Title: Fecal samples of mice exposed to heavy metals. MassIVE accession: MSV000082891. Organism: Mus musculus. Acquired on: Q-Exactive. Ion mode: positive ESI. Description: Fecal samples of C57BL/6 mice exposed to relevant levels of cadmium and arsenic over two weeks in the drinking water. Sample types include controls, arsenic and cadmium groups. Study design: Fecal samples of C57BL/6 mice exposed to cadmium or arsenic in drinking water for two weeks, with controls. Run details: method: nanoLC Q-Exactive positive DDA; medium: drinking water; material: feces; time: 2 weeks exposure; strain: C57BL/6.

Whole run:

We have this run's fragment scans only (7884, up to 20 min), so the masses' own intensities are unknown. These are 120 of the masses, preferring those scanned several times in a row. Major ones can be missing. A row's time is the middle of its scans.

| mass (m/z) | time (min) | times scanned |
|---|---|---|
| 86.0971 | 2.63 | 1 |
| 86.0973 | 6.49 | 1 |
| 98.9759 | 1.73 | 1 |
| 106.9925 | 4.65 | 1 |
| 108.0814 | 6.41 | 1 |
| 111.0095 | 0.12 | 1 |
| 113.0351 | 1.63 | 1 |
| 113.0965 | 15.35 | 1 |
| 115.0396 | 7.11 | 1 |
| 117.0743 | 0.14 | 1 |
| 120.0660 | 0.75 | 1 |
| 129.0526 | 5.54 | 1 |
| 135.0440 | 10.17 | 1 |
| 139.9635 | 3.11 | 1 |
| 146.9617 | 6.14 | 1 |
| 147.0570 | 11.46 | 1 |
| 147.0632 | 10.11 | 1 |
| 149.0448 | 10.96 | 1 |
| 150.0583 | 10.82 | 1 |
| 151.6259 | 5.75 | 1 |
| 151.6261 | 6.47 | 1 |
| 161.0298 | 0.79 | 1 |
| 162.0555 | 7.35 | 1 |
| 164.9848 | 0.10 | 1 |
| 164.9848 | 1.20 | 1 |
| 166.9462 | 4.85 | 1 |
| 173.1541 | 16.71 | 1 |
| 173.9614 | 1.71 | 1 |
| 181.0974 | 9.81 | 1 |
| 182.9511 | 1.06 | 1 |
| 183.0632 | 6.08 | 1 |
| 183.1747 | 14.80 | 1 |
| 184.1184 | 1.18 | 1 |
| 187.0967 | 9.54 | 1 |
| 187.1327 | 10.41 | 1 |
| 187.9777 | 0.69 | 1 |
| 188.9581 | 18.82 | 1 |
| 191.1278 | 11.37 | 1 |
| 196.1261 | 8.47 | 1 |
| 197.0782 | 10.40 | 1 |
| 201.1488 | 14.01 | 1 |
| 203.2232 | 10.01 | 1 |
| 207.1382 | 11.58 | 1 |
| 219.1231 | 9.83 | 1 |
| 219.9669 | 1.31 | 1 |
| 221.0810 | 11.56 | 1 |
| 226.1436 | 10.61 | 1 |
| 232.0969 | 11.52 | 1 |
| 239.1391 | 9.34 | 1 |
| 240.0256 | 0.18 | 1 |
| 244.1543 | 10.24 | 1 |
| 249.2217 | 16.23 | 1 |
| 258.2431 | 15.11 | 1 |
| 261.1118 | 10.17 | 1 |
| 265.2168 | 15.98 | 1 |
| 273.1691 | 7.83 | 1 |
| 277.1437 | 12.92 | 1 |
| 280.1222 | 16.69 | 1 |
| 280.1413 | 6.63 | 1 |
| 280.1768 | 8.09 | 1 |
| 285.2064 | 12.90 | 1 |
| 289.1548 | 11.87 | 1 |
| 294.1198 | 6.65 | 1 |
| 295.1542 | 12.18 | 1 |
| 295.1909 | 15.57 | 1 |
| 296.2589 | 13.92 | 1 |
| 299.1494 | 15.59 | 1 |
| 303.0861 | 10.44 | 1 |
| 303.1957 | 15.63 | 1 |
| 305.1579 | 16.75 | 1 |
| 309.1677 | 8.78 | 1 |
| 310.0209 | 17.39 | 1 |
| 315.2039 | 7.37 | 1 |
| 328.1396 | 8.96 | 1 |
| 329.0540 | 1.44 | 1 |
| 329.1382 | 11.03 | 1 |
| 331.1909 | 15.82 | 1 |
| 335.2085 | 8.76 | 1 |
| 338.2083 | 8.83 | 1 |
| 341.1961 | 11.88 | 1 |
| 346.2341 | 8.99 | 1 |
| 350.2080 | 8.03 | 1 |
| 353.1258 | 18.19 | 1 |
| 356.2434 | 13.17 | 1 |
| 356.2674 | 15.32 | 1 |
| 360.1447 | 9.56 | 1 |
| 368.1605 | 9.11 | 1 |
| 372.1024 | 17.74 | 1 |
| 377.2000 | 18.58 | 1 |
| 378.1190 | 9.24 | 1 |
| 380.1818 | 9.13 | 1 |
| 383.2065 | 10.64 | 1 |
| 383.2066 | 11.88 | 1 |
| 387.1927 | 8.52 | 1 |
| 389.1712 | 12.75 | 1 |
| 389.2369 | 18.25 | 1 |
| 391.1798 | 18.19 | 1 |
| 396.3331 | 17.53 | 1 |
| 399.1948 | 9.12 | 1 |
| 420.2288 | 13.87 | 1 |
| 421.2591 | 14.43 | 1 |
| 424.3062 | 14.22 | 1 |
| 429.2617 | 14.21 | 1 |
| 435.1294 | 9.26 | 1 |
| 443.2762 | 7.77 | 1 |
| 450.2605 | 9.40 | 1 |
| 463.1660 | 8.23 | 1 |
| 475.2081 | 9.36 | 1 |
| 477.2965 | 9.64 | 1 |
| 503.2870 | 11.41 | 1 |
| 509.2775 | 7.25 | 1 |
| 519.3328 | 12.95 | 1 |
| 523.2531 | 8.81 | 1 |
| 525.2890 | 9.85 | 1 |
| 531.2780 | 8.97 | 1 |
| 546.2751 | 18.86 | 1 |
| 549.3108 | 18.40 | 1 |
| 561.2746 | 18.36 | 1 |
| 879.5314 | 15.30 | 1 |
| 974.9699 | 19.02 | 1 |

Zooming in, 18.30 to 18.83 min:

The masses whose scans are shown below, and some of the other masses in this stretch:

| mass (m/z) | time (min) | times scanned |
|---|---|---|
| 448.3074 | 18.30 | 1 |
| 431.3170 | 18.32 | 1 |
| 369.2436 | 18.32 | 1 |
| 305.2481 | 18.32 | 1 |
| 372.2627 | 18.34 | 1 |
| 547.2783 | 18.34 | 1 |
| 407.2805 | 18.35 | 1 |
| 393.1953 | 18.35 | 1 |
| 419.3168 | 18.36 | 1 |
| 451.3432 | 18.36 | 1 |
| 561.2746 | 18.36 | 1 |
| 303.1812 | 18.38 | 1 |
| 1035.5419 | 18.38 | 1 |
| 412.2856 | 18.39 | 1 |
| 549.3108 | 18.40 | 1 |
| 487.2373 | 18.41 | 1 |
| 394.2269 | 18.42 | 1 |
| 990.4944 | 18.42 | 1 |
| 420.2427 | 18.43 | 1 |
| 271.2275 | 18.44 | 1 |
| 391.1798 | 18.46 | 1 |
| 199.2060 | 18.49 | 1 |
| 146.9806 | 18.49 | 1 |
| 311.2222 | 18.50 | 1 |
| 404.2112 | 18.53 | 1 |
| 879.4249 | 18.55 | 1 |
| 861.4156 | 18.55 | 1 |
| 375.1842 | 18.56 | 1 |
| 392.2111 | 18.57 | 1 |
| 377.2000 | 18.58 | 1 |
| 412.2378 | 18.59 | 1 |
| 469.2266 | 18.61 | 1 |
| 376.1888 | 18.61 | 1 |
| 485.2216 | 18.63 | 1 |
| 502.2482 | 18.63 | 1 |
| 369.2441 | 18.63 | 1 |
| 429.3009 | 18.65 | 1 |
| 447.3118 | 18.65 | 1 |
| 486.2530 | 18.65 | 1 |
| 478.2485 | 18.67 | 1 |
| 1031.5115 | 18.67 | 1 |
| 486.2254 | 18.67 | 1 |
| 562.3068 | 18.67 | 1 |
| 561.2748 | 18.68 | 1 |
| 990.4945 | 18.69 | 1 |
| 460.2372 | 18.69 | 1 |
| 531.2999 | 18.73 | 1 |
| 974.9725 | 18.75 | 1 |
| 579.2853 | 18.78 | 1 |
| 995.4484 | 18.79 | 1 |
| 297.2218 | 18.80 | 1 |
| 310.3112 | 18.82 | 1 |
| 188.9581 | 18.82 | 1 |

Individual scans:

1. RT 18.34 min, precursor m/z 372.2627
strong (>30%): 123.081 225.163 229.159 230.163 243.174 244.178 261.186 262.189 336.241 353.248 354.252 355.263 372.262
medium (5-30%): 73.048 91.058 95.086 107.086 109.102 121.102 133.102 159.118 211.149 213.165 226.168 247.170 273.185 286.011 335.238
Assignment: Composition C24H35O3+; not identified further. What was isolated is the M+1 isotope of that ion. Estimated probability 0.91.

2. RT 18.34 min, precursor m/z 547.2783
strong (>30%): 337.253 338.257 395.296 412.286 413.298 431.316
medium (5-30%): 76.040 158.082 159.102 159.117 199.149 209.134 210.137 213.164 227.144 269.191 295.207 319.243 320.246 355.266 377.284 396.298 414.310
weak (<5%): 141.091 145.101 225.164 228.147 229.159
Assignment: Fragments with one fitting formula: 159.117 C12H15+, 158.082 C7H12NO3+, 76.040 C2H6NO2+.

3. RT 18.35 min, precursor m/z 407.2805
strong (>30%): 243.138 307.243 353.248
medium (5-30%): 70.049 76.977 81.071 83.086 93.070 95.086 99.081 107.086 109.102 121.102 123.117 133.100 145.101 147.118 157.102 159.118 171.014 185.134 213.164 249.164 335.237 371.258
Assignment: C24H38O5, [M+H]+: 3-alpha-7-beta-12-keto or an isomer (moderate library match). C1CC2(C)C(CC1O)CC(O)C1C2CC(=O)C2(C)C(C(C)CCC(=O)O)CCC12. Compound class: Steroids and steroid derivatives.
Peaks: 81.071: C6H9+; 93.070: C7H9+; 95.086: C7H11+; 107.086: C8H11+; 109.102: C8H13+; 121.102: C9H13+; 145.101: C11H13+; 147.118: C11H15+; 157.102: C12H13+; 159.118: C12H15+; 185.134: C14H17+; 213.164: C16H21+; 307.243: C23H31+; 335.237: C24H31O+; 353.248: C24H33O2+ loss of 3 H2O; 371.258: C24H35O3+ loss of 2 H2O

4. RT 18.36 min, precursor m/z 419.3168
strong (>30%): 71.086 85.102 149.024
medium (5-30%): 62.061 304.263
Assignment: Likely Diisononyl phthalate, CC(C)CCCCCCOC(=O)c1ccccc1C(=O)OCCCCCCC(C)C or a close isomer (C26H42O4, [M+H]+). Estimated probability 0.81. Class: Benzene and substituted derivatives.
Peaks: 71.086: C5H11+; 85.102: C6H13+; 149.024: C8H5O3+
Ranked candidates for C26H42O4 [M+H]+: 41% Diisononyl phthalate, CC(C)CCCCCCOC(=O)c1ccccc1C(=O)OCCCCCCC(C)C; 9% Bis(3,5,5-trimethylhexyl) phthalate, CC(CCOC(=O)c1ccccc1C(=O)OCCC(C)CC(C)(C)C)CC(C)(C)C; 5% bis(2,4-dimethylheptyl) benzene-1,2-dicarboxylate, CCCC(C)CC(C)COC(=O)c1ccccc1C(=O)OCC(C)CC(C)CCC; 4% Dinonyl phthalate, CCCCCCCCCOC(=O)c1ccccc1C(=O)OCCCCCCCCC; 41% none of these

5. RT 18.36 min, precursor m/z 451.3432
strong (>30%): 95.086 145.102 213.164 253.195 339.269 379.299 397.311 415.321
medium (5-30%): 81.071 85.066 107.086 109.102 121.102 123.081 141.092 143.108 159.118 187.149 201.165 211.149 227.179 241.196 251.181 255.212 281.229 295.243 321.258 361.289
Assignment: Composition C27H47O5+; not identified further. Estimated probability 0.99.
Peaks: 81.071: C6H9+; 85.066: C5H9O+; 95.086: C7H11+; 107.086: C8H11+; 109.102: C8H13+; 121.102: C9H13+; 123.081: C8H11O+; 141.092: C8H13O2+; 143.108: C8H15O2+; 145.102: C11H13+; 159.118: C12H15+; 187.149: C14H19+; 201.165: C15H21+; 211.149: C16H19+; 227.179: C17H23+; 241.196: C18H25+; 321.258: C24H33+; 339.269: C24H35O+; 361.289: C27H37+; 397.311: C27H41O2+ loss of 3 H2O; 415.321: C27H43O3+ loss of 2 H2O
Ranked candidates: 5% Anhydroscymnol, CC(CCC1OCC1CO)C1CCC2C3C(O)CC4CC(O)CCC4(C)C3CC(O)C12C as [M+H]+; 5% 3alpha,7alpha,12alpha,24-tetrahydroxy-5beta-cholestan-26-al, CC(C=O)C(O)CCC(C)C1CCC2C3C(O)CC4CC(O)CCC4(C)C3CC(O)C12C as [M+H]+; 4% CC(CCC(O)C(C)(O)CO)C1CCC2C3C(O)CC4CC(O)CCC4(C)C3CC(O)C12C as [M+H-H2O]+; 4% Scymnol, CC(CCC(O)C(CO)CO)C1CCC2C3C(O)CC4CC(O)CCC4(C)C3CC(O)C12C as [M+H-H2O]+; 82% none of these

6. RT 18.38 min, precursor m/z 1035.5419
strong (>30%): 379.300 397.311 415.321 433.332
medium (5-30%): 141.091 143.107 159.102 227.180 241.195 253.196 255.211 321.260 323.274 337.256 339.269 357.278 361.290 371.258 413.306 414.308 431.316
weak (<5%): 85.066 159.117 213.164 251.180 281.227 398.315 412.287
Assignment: Ion formula probably C50H83O22+. This scan alone may not settle the call. Estimated probability 0.75.
Peaks: 85.066: C5H9O+; 141.091: C8H13O2+; 143.107: C8H15O2+; 159.102: C8H15O3+; 159.117: C12H15+; 213.164: C16H21+; 227.180: C17H23+; 251.180: C19H23+; 253.196: C19H25+; 255.211: C19H27+; 281.227: C21H29+; 321.260: C24H33+; 323.274: C24H35+; 337.256: C24H33O+; 339.269: C24H35O+; 361.290: C27H37+; 371.258: C24H35O3+; 379.300: C27H39O+; 397.311: C27H41O2+; 413.306: C27H41O3+; 415.321: C27H43O3+; 431.316: C27H43O4+; 433.332: C27H45O4+

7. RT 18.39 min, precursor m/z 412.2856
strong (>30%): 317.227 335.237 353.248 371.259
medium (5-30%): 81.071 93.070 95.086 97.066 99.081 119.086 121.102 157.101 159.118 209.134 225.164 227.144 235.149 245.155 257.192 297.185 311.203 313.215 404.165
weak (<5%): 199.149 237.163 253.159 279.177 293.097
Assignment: Ion formula probably C26H38NO3+. Estimated probability 0.82.
Peaks: 81.071: C6H9+; 93.070: C7H9+; 95.086: C7H11+; 97.066: C6H9O+; 99.081: C6H11O+; 119.086: C9H11+; 121.102: C9H13+; 157.101: C12H13+; 159.118: C12H15+; 199.149: C15H19+; 209.134: C16H17+; 225.164: C17H21+; 227.144: C16H19O+; 235.149: C18H19+; 245.155: C16H21O2+; 253.159: C18H21O+; 257.192: C18H25O+; 279.177: C20H23O+; 297.185: C20H25O2+; 311.203: C21H27O2+; 317.227: C24H29+; 335.237: C24H31O+ loss of C2H7NO2; 353.248: C24H33O2+ loss of C2H5NO; 371.259: C24H35O3+ loss of C2H3N

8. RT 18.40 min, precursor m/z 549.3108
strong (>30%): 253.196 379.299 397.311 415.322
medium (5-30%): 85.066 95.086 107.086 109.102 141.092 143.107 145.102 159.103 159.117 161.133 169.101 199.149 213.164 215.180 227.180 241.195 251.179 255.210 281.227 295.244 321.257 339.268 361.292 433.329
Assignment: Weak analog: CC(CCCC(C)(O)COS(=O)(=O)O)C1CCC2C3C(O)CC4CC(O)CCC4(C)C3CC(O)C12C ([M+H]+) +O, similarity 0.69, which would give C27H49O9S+. Fragments with one fitting formula: 161.133 C12H17+, 159.117 C12H15+, 159.103 C8H15O3+, 145.102 C11H13+, 109.102 C8H13+, 107.086 C8H11+, 95.086 C7H11+, 85.066 C5H9O+.

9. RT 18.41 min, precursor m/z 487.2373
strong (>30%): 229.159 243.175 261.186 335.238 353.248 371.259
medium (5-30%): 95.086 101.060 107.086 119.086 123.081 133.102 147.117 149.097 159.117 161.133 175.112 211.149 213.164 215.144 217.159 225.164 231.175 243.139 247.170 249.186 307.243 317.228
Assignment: Likely formula C24H38O8S ([M+H]+, ion C24H39O8S+). Estimated probability 0.83. Class: Steroids and steroid derivatives. This scan alone may not settle the call.
Peaks: 95.086: C7H11+; 101.060: C5H9O2+; 107.086: C8H11+; 119.086: C9H11+; 123.081: C8H11O+; 133.102: C10H13+; 147.117: C11H15+; 149.097: C10H13O+; 159.117: C12H15+; 161.133: C12H17+; 175.112: C12H15O+; 211.149: C16H19+; 213.164: C16H21+; 215.144: C15H19O+; 217.159: C15H21O+; 225.164: C17H21+; 229.159: C16H21O+; 231.175: C16H23O+; 243.139: C16H19O2+; 243.175: C17H23O+; 247.170: C16H23O2+; 249.186: C16H25O2+; 261.186: C17H25O2+; 307.243: C23H31+

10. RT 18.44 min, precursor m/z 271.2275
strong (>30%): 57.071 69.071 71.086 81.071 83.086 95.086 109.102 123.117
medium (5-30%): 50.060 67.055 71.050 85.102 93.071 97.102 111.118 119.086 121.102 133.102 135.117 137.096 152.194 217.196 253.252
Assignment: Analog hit: 9,10-Dihydroxystearic acid | CCCCCCCCC(O)C(O)CCCCCCCC(=O)O | [M+H-H2O]+ | delta -28.0313 | -C2H4. Ion formula C16H31O3+. The link is tentative.
Peaks: 57.071: C4H9+; 67.055: C5H7+; 69.071: C5H9+; 71.086: C5H11+; 81.071: C6H9+; 83.086: C6H11+; 85.102: C6H13+; 95.086: C7H11+; 97.102: C7H13+; 109.102: C8H13+; 111.118: C8H15+; 119.086: C9H11+; 123.117: C9H15+; 133.102: C10H13+; 217.196: C16H25+ loss of 3 H2O

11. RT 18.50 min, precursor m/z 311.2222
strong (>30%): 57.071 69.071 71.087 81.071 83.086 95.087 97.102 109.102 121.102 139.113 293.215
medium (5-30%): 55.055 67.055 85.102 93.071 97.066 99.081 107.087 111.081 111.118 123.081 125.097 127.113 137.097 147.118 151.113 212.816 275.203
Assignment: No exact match. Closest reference: FA 18:2;O ([M+H]+ 297.2424), shifted by +13.9793 (+O -H2). Formula C18H30O4, [M+H]+. Likely change: CH2 oxidized to a carbonyl. The formula is firmer than the structure.
Peaks: 55.055: C4H7+; 57.071: C4H9+; 67.055: C5H7+; 69.071: C5H9+; 71.087: C5H11+; 81.071: C6H9+; 83.086: C6H11+; 85.102: C6H13+; 93.071: C7H9+; 95.087: C7H11+; 97.066: C6H9O+; 97.102: C7H13+; 99.081: C6H11O+; 107.087: C8H11+; 109.102: C8H13+; 111.081: C7H11O+; 111.118: C8H15+; 121.102: C9H13+; 123.081: C8H11O+; 125.097: C8H13O+; 137.097: C9H13O+; 139.113: C9H15O+; 147.118: C11H15+; 151.113: C10H15O+

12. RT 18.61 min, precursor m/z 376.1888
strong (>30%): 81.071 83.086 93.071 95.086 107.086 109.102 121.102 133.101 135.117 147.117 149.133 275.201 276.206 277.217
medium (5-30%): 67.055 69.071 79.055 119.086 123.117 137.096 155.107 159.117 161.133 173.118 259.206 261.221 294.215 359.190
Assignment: Fragments with one fitting formula: 161.133 C12H17+, 159.117 C12H15+, 149.133 C11H17+, 147.117 C11H15+, 135.117 C10H15+, 133.101 C10H13+, 123.117 C9H15+, 121.102 C9H13+, 119.086 C9H11+, 109.102 C8H13+, 107.086 C8H11+, 95.086 C7H11+, 93.071 C7H9+, 83.086 C6H11+, 81.071 C6H9+, 79.055 C6H7+, 69.071 C5H9+, 67.055 C5H7+.

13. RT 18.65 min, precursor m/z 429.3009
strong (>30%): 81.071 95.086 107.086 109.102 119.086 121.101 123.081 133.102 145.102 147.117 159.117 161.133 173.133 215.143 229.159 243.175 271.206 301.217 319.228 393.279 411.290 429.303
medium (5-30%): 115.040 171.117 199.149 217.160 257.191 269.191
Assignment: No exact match. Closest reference: 3-Dehydrocholic acid, CC(CCC(=O)O)C1CCC2C3C(O)CC4CC(=O)CCC4(C)C3CC(O)C12C ([M+H-2H2O]+ 371.2581), shifted by +58.0419 (+C3H6O). That gives C27H41O4+. Treat the relationship as a lead only.
Peaks: 95.086: C7H11+; 107.086: C8H11+; 109.102: C8H13+; 119.086: C9H11+; 121.101: C9H13+; 123.081: C8H11O+; 133.102: C10H13+; 145.102: C11H13+; 147.117: C11H15+; 159.117: C12H15+; 161.133: C12H17+; 171.117: C13H15+; 173.133: C13H17+; 199.149: C15H19+; 215.143: C15H19O+; 217.160: C15H21O+; 229.159: C16H21O+; 243.175: C17H23O+; 257.191: C18H25O+; 269.191: C19H25O+; 271.206: C19H27O+; 301.217: C20H29O2+; 319.228: C20H31O3+; 393.279: C27H37O2+ loss of 2 H2O; 411.290: C27H39O3+ loss of H2O; 429.303: precursor

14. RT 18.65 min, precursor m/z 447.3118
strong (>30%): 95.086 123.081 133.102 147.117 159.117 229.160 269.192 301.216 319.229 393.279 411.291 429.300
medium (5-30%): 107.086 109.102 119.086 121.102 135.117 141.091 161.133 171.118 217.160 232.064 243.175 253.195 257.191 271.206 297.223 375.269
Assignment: Composition C27H43O5+; not identified further. Estimated probability 0.99.
Peaks: 95.086: C7H11+; 107.086: C8H11+; 109.102: C8H13+; 119.086: C9H11+; 121.102: C9H13+; 123.081: C8H11O+; 133.102: C10H13+; 135.117: C10H15+; 141.091: C8H13O2+; 147.117: C11H15+; 159.117: C12H15+; 161.133: C12H17+; 171.118: C13H15+; 217.160: C15H21O+; 229.160: C16H21O+; 243.175: C17H23O+; 253.195: C19H25+; 257.191: C18H25O+; 269.192: C19H25O+; 271.206: C19H27O+; 297.223: C21H29O+; 301.216: C20H29O2+; 319.229: C20H31O3+; 375.269: C27H35O+; 393.279: C27H37O2+ loss of 3 H2O; 411.291: C27H39O3+ loss of 2 H2O; 429.300: C27H41O4+ loss of H2O

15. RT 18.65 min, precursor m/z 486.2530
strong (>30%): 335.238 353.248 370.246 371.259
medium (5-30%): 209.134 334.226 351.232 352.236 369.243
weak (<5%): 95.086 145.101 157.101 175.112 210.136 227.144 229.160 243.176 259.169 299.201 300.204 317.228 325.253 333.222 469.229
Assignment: Ion formula probably C24H40NO7S+. This ion alone may not settle the call.

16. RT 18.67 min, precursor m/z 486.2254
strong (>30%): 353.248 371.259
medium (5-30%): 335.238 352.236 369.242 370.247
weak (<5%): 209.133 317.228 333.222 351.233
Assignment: Ion formula probably C24H37O8S+. What was isolated is the M+1 isotope of that ion.

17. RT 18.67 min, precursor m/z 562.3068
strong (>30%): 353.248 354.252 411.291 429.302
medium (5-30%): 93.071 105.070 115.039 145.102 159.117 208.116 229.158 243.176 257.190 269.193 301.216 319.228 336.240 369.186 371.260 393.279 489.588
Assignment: Fragments with one fitting formula: 159.117 C12H15+, 145.102 C11H13+, 115.039 C5H7O3+, 105.070 C8H9+, 93.071 C7H9+.

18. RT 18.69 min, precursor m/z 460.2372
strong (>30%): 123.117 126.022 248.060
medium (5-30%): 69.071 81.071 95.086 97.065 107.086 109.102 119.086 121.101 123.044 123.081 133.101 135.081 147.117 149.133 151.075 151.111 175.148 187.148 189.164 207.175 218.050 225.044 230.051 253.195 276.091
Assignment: Composition C22H38NO7S+; not identified further. Estimated probability 0.96.
Peaks: 69.071: C5H9+; 81.071: C6H9+; 95.086: C7H11+; 97.065: C6H9O+; 107.086: C8H11+; 109.102: C8H13+; 119.086: C9H11+; 121.101: C9H13+; 123.044: C7H7O2+; 123.081: C8H11O+; 123.117: C9H15+; 126.022: C2H8NO3S+; 133.101: C10H13+; 135.081: C9H11O+; 147.117: C11H15+; 149.133: C11H17+; 151.075: C9H11O2+; 175.148: C13H19+; 189.164: C14H21+; 207.175: C14H23O+; 218.050: C8H12NO4S+; 225.044: C7H13O6S+; 248.060: C9H14NO5S+; 253.195: C19H25+; 276.091: C11H18NO5S+

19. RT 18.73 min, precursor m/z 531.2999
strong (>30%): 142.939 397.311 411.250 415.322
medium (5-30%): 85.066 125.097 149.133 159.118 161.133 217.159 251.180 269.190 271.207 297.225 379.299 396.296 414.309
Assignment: Ion formula probably C27H47O8S+.

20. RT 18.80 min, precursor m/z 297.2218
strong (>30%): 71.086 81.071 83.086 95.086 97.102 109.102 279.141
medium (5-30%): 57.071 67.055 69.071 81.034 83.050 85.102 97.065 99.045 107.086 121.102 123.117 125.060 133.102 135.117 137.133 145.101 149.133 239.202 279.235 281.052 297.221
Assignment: Ion formula probably C21H29O+. Estimated probability 0.81.
Peaks: 57.071: C4H9+; 67.055: C5H7+; 69.071: C5H9+; 71.086: C5H11+; 81.034: C5H5O+; 81.071: C6H9+; 83.050: C5H7O+; 83.086: C6H11+; 85.102: C6H13+; 95.086: C7H11+; 97.065: C6H9O+; 97.102: C7H13+; 107.086: C8H11+; 109.102: C8H13+; 121.102: C9H13+; 123.117: C9H15+; 133.102: C10H13+; 135.117: C10H15+; 137.133: C10H17+; 145.101: C11H13+; 149.133: C11H17+; 297.221: precursor

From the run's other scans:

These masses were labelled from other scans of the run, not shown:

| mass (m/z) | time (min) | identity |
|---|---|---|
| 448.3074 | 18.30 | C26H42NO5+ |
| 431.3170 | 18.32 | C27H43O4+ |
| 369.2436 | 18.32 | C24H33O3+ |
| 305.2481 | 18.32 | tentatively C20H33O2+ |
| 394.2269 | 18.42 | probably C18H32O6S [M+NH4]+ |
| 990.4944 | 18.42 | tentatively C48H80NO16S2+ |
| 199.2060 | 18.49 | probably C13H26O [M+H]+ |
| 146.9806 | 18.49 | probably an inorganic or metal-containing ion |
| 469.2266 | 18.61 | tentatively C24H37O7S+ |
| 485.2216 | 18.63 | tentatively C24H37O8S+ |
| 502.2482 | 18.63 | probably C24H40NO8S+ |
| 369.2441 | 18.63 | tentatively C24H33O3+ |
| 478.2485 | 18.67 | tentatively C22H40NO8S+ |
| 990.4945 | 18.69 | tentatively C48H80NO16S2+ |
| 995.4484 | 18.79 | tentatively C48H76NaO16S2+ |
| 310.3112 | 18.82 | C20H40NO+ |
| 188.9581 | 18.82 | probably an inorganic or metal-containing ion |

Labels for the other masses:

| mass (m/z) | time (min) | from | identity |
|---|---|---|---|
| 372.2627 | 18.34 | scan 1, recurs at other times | perhaps an isotope peak of C24H35O3+ (perhaps background, or a peak's tail) |
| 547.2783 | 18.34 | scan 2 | unassigned |
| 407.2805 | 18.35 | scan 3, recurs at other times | tentatively 3-alpha-7-beta-12-keto or an isomer, C24H38O5 [M+H]+ (perhaps background, or a peak's tail) |
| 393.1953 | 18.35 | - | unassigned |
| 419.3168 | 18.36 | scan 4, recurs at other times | likely Diisononyl phthalate or an isomer, C26H42O4 [M+H]+, usually a lab contaminant (perhaps background, or a peak's tail) |
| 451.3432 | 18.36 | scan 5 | C27H47O5+ |
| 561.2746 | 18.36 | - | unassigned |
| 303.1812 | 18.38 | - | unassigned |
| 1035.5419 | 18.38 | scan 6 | tentatively C50H83O22+ |
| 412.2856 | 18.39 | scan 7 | tentatively C26H38NO3+ |
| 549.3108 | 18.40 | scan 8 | unassigned |
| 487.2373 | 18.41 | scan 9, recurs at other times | probably C24H38O8S [M+H]+ (perhaps background, or a peak's tail) |
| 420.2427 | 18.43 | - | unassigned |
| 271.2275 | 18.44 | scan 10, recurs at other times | C16H31O3+ (perhaps background, or a peak's tail) |
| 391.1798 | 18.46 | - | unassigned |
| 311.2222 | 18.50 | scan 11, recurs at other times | probably C18H30O4 [M+H]+ (perhaps background, or a peak's tail) |
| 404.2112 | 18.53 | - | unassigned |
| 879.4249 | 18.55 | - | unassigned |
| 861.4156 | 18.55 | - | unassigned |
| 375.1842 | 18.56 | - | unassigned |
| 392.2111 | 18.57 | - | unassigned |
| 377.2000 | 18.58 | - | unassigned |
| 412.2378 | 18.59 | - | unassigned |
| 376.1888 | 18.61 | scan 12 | unassigned |
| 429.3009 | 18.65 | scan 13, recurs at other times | C27H41O4+ (perhaps background, or a peak's tail) |
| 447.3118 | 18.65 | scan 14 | C27H43O5+ |
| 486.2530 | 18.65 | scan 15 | tentatively C24H40NO7S+ |
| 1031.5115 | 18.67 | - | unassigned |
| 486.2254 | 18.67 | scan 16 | perhaps an isotope peak of C24H37O8S+ |
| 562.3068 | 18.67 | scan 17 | unassigned |
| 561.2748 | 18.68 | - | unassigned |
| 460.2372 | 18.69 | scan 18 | C22H38NO7S+ |
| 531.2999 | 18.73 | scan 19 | tentatively C27H47O8S+ |
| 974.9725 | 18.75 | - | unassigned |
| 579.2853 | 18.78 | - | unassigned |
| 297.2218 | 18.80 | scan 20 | tentatively C21H29O+ |